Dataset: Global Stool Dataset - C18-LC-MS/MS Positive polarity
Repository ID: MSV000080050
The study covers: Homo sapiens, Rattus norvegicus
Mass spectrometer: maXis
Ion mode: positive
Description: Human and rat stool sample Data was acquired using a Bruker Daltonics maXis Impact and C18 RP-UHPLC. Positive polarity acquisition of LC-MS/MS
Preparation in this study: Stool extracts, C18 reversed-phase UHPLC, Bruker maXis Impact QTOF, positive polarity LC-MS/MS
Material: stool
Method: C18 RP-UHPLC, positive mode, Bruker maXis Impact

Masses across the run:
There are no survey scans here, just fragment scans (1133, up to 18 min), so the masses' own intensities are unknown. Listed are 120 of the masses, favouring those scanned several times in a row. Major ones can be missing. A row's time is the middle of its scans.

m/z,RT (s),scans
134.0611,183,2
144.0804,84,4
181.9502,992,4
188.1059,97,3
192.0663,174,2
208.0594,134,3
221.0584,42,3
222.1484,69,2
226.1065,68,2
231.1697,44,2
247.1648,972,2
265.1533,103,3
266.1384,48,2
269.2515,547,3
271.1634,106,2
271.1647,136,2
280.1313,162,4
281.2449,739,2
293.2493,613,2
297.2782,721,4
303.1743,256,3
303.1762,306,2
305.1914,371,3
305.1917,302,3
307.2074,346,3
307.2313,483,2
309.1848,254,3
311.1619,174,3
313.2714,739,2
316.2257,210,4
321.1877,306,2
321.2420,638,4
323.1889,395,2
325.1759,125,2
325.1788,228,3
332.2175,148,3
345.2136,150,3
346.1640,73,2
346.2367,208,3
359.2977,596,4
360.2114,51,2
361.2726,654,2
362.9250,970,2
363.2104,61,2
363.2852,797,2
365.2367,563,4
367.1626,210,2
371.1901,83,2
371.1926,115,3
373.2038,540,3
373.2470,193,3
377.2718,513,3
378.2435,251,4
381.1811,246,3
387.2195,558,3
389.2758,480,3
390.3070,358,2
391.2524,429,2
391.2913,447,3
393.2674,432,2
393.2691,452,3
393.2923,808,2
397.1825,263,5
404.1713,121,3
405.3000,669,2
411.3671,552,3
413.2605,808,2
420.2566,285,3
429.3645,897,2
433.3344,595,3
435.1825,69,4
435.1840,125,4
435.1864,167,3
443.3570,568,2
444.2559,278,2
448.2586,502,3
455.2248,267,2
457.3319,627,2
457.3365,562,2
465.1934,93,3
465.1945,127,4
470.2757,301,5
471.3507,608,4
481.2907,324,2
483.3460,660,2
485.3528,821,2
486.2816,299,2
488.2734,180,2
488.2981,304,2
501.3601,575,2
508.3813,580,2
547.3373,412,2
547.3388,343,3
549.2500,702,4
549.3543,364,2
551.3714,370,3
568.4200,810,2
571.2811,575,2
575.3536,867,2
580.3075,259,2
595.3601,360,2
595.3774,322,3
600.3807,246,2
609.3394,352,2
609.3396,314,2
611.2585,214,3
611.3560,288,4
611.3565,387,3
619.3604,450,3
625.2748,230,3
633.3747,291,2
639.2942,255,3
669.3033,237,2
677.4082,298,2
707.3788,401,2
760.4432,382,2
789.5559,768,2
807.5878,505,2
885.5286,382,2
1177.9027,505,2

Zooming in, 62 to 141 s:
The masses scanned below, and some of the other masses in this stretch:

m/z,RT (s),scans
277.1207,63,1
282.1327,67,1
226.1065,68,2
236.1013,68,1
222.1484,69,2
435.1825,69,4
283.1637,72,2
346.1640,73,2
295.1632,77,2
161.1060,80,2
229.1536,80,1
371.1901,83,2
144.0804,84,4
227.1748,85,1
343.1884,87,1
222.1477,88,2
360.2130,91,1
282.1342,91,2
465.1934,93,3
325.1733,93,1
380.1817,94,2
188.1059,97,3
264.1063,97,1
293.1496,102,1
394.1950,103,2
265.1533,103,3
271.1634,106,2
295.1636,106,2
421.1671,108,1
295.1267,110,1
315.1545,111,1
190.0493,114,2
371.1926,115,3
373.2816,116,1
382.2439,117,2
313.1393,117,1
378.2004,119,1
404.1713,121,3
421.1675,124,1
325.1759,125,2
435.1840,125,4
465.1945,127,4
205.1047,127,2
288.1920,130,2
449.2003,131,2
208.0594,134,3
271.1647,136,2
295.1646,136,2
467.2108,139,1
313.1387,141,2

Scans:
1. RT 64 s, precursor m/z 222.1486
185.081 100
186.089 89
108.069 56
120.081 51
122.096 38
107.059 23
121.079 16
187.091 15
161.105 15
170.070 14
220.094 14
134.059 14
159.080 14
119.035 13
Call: Ion formula probably C13H20NO2+. This scan alone may not settle the call. Much of the strong signal is not assigned to this ion.

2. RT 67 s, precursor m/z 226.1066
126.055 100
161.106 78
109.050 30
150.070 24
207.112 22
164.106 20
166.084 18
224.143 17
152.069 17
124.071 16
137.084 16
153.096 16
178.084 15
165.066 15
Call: Ion formula probably C11H16NO4+. This scan alone may not settle the call. Much of the strong signal is not assigned to this ion.

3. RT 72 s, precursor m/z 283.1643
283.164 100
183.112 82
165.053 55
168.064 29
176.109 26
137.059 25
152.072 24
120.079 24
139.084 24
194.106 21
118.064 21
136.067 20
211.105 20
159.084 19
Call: Ion formula probably C14H23N2O4+. Another ion of the same compound would help confirm this. Confidence 0.65.
Fragment ions: m/z 118.064 C8H8N+ (C6H15NO4 lost); m/z 120.079 C8H10N+ (C6H13NO4 lost); m/z 137.059 C8H9O2+ (C6H14N2O2 lost); m/z 152.072 C8H10NO2+ (C6H13NO2 lost); m/z 165.053 C9H9O3+ (C5H14N2O lost); m/z 168.064 C8H10NO3+ (C6H13NO lost); m/z 183.112 C9H15N2O2+ (C5H8O2 lost); m/z 283.164 C14H23N2O4+ precursor

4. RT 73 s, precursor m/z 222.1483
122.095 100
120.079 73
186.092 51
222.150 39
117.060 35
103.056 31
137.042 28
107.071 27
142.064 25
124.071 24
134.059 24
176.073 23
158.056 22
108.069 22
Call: Ion formula probably C13H20NO2+. Much of the strong signal is not assigned to this ion.

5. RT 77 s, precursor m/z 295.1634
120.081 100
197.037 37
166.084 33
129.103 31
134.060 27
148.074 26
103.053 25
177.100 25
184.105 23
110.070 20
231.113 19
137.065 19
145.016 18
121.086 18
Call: Ion formula probably C15H23N2O4+. This scan alone may not settle the call. Confidence 0.67.
Fragment ions: m/z 103.053 C8H7+ (C7H16N2O4 lost); m/z 120.081 C8H10N+ (C7H13NO4 lost); m/z 129.103 C6H13N2O+ (C9H10O3 lost); m/z 134.060 C8H8NO+ (C7H15NO3 lost); m/z 148.074 C9H10NO+ (C6H13NO3 lost); m/z 231.113 C13H15N2O2+

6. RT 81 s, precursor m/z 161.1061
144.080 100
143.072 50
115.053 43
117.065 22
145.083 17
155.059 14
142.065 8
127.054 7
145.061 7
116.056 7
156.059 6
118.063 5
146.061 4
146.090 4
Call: Tentatively Tryptamine, NCCc1c[nH]c2ccccc12 (C10H12N2, [M+H]+). This scan alone may not settle the call. Confidence 0.64.
Fragment ions: m/z 115.053 C9H7+ (CH6N2 lost); m/z 144.080 C10H10N+ (NH3 lost)
Structure candidates for C10H12N2 [M+H]+, most likely first: Tryptamine, NCCc1c[nH]c2ccccc12: 0.64; not listed: 0.36

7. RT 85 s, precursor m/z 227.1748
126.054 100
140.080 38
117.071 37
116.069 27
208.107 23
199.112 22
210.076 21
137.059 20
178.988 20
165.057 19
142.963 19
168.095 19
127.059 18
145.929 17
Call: Fragments with one fitting formula: 116.069 C5H10NO2+.

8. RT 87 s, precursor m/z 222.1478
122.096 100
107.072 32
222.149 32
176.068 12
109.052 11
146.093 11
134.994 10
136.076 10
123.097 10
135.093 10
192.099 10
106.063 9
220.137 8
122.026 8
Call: Composition C13H20NO2+; not identified further. This scan alone may not settle the call. Confidence 0.98.
Fragment ions: m/z 122.096 C8H12N+ (C5H8O2 lost); m/z 136.076 C8H10NO+ (C5H10O lost); m/z 222.149 C13H20NO2+ precursor

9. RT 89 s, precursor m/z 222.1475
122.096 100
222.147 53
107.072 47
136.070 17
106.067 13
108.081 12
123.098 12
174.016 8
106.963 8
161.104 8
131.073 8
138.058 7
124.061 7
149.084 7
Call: Ion formula probably C13H20NO2+. Confidence 0.79.
Fragment ions: m/z 108.081 C7H10N+ (C6H10O2 lost); m/z 122.096 C8H12N+ (C5H8O2 lost); m/z 222.147 C13H20NO2+ precursor

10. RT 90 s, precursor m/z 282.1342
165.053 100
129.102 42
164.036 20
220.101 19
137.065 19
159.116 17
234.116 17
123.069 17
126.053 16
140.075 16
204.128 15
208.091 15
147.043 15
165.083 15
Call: Ion formula probably C14H20NO5+. This scan alone may not settle the call.

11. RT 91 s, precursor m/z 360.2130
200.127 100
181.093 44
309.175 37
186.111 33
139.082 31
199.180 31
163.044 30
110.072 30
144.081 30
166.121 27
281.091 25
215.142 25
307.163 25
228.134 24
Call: Ion formula probably C16H30N3O6+. This spectrum alone may not be enough to confirm it. Confidence 0.70.
Fragment ions: m/z 144.081 C10H10N+; m/z 166.121 C10H16NO+ (C6H14N2O5 lost); m/z 186.111 C9H16NO3+ (C7H14N2O3 lost); m/z 199.180 C11H23N2O+ (C5H7NO5 lost); m/z 200.127 C10H18NO3+ (C6H12N2O3 lost); m/z 215.142 C15H19O+; m/z 228.134 C10H18N3O3+ (C6H12O3 lost); m/z 307.163 C16H23N2O4+ (2 H2O + NH3 lost)

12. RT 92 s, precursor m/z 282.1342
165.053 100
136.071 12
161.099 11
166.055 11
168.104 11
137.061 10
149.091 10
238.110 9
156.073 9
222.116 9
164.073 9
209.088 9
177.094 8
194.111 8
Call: Ion formula probably C14H20NO5+. Confidence 0.85.
Fragment ions: m/z 165.053 C9H9O3+ (C5H11NO2 lost)

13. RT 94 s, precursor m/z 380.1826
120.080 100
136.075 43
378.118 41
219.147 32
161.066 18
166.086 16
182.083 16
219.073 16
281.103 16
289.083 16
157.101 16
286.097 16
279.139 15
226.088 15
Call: Fragments with one fitting formula: 157.101 C12H13+, 120.080 C8H10N+. Often a marker: 120.080 (phenylalanine immonium); isomers are possible.

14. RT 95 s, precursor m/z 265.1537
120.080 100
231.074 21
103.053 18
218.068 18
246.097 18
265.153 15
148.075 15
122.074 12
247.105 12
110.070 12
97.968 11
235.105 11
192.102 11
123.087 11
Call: Ion formula probably C14H21N2O3+. Confidence 0.61.
Fragment ions: m/z 103.053 C8H7+ (C6H14N2O3 lost); m/z 120.080 C8H10N+ (C6H11NO3 lost); m/z 148.075 C9H10NO+ (C5H11NO2 lost); m/z 192.102 C11H14NO2+ (C3H7NO lost); m/z 235.105 C12H15N2O3+ (C2H6 lost); m/z 265.153 C14H21N2O3+ precursor

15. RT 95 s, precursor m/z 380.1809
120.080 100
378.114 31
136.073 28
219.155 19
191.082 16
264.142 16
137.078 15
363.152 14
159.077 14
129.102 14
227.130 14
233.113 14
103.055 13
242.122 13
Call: Ion formula probably C18H26N3O6+. Confidence 0.61.
Fragment ions: m/z 103.055 C8H7+; m/z 120.080 C8H10N+; m/z 129.102 C6H13N2O+; m/z 159.077 C6H11N2O3+; m/z 191.082 C10H11N2O2+ (C8H15NO4 lost); m/z 233.113 C9H17N2O5+ (C9H9NO lost); m/z 264.142 C11H22NO6+ (C7H4N2 lost); m/z 363.152 C18H23N2O6+ (NH3 lost)

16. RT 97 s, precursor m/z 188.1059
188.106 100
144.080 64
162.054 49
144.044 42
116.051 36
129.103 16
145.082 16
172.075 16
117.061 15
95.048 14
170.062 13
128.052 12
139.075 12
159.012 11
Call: Composition C12H14NO+; not identified further. This scan alone may not settle the call.

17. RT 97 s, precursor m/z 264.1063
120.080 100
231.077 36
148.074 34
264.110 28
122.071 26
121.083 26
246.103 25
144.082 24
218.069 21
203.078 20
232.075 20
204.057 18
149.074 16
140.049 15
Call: No annotation.

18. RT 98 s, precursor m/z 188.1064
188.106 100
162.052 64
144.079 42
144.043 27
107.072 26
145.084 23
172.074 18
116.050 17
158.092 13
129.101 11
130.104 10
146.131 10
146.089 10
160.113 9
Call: Ion C12H14NO+, likely [M+H]+ of C12H13NO; structure open.

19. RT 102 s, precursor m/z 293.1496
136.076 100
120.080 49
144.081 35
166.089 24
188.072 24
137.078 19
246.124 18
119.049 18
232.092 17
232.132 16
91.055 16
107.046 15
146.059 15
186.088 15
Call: Composition C15H21N2O4+; not identified further. This scan alone may not settle the call. Confidence 0.96.
Fragment ions: m/z 91.055 C7H7+; m/z 119.049 C8H7O+ (C7H14N2O3 lost); m/z 120.080 C8H10N+ (C7H11NO4 lost); m/z 136.076 C8H10NO+ (C7H11NO3 lost); m/z 144.081 C10H10N+ (C5H11NO4 lost); m/z 146.059 C9H8NO+ (C6H13NO3 lost); m/z 232.132 C14H18NO2+ (CH3NO2 lost)
Structure candidates for C15H20N2O4 [M+H]+, most likely first: NC(CCCCNC(=O)C=Cc1ccc(O)cc1)C(=O)O (in silico): 0.07; NCCCCC(NC(=O)C=Cc1ccc(O)cc1)C(=O)O (in silico): 0.03; not listed: 0.90

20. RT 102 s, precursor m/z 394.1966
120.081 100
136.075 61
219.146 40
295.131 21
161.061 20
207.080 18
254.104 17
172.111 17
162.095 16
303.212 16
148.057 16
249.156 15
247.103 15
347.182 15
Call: Ion formula probably C19H28N3O6+. Confidence 0.54.
Fragment ions: m/z 120.081 C8H10N+; m/z 136.075 C8H10NO+; m/z 172.111 C12H14N+; m/z 207.080 C15H11O+

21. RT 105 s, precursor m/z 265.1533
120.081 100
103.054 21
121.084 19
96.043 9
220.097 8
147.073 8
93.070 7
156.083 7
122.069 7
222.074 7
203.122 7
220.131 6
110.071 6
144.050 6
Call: Ion C14H21N2O3+, likely [M+H]+ of C14H20N2O3; structure open. Confidence 0.83. Likely class: Carboxylic acids and derivatives.
Fragment ions: m/z 93.070 C7H9+ (C7H12N2O3 lost); m/z 103.054 C8H7+ (C6H14N2O3 lost); m/z 120.081 C8H10N+ (C6H11NO3 lost); m/z 220.097 C12H14NO3+ (C2H7N lost)

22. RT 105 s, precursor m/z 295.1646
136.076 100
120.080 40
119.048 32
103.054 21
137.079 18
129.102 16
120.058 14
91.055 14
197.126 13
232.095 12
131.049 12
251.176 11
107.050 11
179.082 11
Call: Ion C15H23N2O4+, likely [M+H]+ of C15H22N2O4; structure open. Confidence 0.81. Likely class: Carboxylic acids and derivatives.
Fragment ions: m/z 91.055 C7H7+; m/z 103.054 C8H7+ (C7H16N2O4 lost); m/z 119.048 C8H7O+ (C7H16N2O3 lost); m/z 120.080 C8H10N+ (C7H13NO4 lost); m/z 129.102 C6H13N2O+ (C9H10O3 lost); m/z 131.049 C9H7O+ (C6H16N2O3 lost); m/z 136.076 C8H10NO+ (C7H13NO3 lost); m/z 179.082 C9H11N2O2+ (C6H12O2 lost); m/z 232.095 C13H14NO3+; m/z 251.176 C14H23N2O2+ (CO2 lost)

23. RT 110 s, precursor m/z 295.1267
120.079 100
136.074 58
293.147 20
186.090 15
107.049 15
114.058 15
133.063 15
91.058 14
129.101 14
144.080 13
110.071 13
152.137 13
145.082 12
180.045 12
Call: Ion C14H19N2O5+, likely [M+H]+ of C14H18N2O5; structure open. This scan alone may not settle the call. Confidence 0.77.
Fragment ions: m/z 107.049 C7H7O+ (C7H12N2O4 lost); m/z 129.101 C6H13N2O+ (C8H6O4 lost); m/z 133.063 C9H9O+ (C5H10N2O4 lost); m/z 136.074 C8H10NO+ (C6H9NO4 lost); m/z 144.080 C10H10N+ (C4H9NO5 lost); m/z 186.090 C12H12NO+ (C2H7NO4 lost)
Structure candidates for C14H18N2O5 [M+H]+, most likely first: Glutamylphenylalanine, NC(CCC(=O)NC(Cc1ccccc1)C(=O)O)C(=O)O: 0.19; CC(=O)NC(CO)C(=O)NC(Cc1ccccc1)C(=O)O: 0.03; not listed: 0.78

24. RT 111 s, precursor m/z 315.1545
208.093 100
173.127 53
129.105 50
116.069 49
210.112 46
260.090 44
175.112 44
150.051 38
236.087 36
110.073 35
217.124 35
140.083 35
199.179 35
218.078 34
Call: No confident match or formula.

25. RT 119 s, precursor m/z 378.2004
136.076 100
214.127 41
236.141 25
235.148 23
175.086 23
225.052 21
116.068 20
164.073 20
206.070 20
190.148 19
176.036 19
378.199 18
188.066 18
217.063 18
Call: Ion formula probably C19H28N3O5+. This scan alone may not settle the call. Confidence 0.56.
Fragment ions: m/z 136.076 C8H10NO+; m/z 175.086 C10H11N2O+; m/z 188.066 C6H10N3O4+ (C13H18O lost); m/z 206.070 C13H8N3+; m/z 217.063 C16H9O+; m/z 225.052 C9H9N2O5+ (C10H19N lost); m/z 235.148 C18H19+; m/z 378.199 C19H28N3O5+ precursor
Structure candidates for C19H27N3O5 [M+H]+, most likely first: Val-Tyr-Pro, CC(C)C(N)C(=O)NC(Cc1ccc(O)cc1)C(=O)N1CCCC1C(=O)O: 0.21; Tyr-Val-Pro, CC(C)C(NC(=O)C(N)Cc1ccc(O)cc1)C(=O)N1CCCC1C(=O)O: 0.10; not listed: 0.69

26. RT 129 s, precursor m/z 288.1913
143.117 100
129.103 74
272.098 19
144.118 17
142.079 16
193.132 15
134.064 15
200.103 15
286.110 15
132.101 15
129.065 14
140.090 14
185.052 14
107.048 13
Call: Ion C13H26N3O4+, likely [M+H]+ of C13H25N3O4; structure open. This scan alone may not settle the call. Confidence 0.76.
Fragment ions: m/z 107.048 C7H7O+; m/z 129.065 C5H9N2O2+ (C8H17NO2 lost); m/z 129.103 C6H13N2O+ (C7H13NO3 lost); m/z 132.101 C6H14NO2+ (C7H12N2O2 lost); m/z 143.117 C7H15N2O+ (C6H11NO3 lost); m/z 193.132 C11H17N2O+; m/z 200.103 C8H14N3O3+ (C5H12O lost)

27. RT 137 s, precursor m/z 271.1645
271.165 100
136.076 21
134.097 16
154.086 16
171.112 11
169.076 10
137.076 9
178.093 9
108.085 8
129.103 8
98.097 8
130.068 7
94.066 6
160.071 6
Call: Ion C13H23N2O4+, likely [M+H]+ of C13H22N2O4; structure open. This scan alone may not settle the call. Confidence 0.72.
Fragment ions: m/z 94.066 C6H8N+ (C7H15NO4 lost); m/z 98.097 C6H12N+ (C7H11NO4 lost); m/z 129.103 C6H13N2O+ (C7H10O3 lost); m/z 134.097 C9H12N+ (C4H11NO4 lost); m/z 136.076 C8H10NO+ (C5H13NO3 lost); m/z 154.086 C8H12NO2+ (C5H11NO2 lost); m/z 169.076 C11H9N2+; m/z 171.112 C8H15N2O2+ (C5H8O2 lost); m/z 271.165 C13H23N2O4+ precursor

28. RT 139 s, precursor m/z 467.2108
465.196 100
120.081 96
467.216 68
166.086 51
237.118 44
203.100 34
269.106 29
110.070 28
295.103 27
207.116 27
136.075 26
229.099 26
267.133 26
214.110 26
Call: Fragments with one fitting formula: 120.081 C8H10N+. Often a marker: 120.081 (phenylalanine immonium); isomers are possible.

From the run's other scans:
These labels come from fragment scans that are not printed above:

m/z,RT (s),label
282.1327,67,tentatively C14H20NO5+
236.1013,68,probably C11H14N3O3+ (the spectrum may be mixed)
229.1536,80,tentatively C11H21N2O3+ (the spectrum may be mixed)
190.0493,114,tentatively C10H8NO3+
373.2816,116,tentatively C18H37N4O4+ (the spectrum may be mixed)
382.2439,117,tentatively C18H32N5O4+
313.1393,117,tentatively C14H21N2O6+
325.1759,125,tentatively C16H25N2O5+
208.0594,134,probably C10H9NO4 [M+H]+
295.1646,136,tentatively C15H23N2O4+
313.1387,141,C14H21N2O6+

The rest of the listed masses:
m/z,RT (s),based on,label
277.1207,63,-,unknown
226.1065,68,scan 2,tentatively C11H16NO4+ (the spectrum may be mixed)
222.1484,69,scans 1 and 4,tentatively C13H20NO2+ (the spectrum may be mixed)
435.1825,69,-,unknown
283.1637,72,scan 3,tentatively C14H23N2O4+
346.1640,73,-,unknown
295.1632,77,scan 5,tentatively C15H23N2O4+
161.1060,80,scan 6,"tentatively Tryptamine, C10H12N2 [M+H]+"
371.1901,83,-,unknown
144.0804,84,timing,probably [M+H-NH3]+ of the molecule that gives 161.1060 (tentatively Tryptamine)
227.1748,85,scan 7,unknown
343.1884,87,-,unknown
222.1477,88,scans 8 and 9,probably C13H20NO2+
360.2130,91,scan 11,tentatively C16H30N3O6+
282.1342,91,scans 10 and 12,tentatively C14H20NO5+
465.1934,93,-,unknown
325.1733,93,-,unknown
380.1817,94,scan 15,tentatively C18H26N3O6+
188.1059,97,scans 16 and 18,probably C12H13NO [M+H]+
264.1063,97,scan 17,unknown
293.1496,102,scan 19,probably C15H21N2O4+
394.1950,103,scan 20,tentatively C19H28N3O6+
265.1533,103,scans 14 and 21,probably C14H20N2O3 [M+H]+
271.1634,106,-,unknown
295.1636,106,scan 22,probably C15H22N2O4 [M+H]+
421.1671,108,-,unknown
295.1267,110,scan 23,probably C14H18N2O5 [M+H]+
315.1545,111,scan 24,unknown
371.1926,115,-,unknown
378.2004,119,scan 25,tentatively C19H28N3O5+
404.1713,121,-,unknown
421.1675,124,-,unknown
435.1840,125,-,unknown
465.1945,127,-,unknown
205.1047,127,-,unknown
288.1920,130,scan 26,probably C13H25N3O4 [M+H]+
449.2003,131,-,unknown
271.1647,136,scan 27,probably C13H22N2O4 [M+H]+
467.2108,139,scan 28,unknown

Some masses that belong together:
- At 80 s, 2 masses probably come from one molecule, tentatively Tryptamine (C10H12N2): 161.1060 [M+H]+ and 144.0804 [M+H-NH3]+.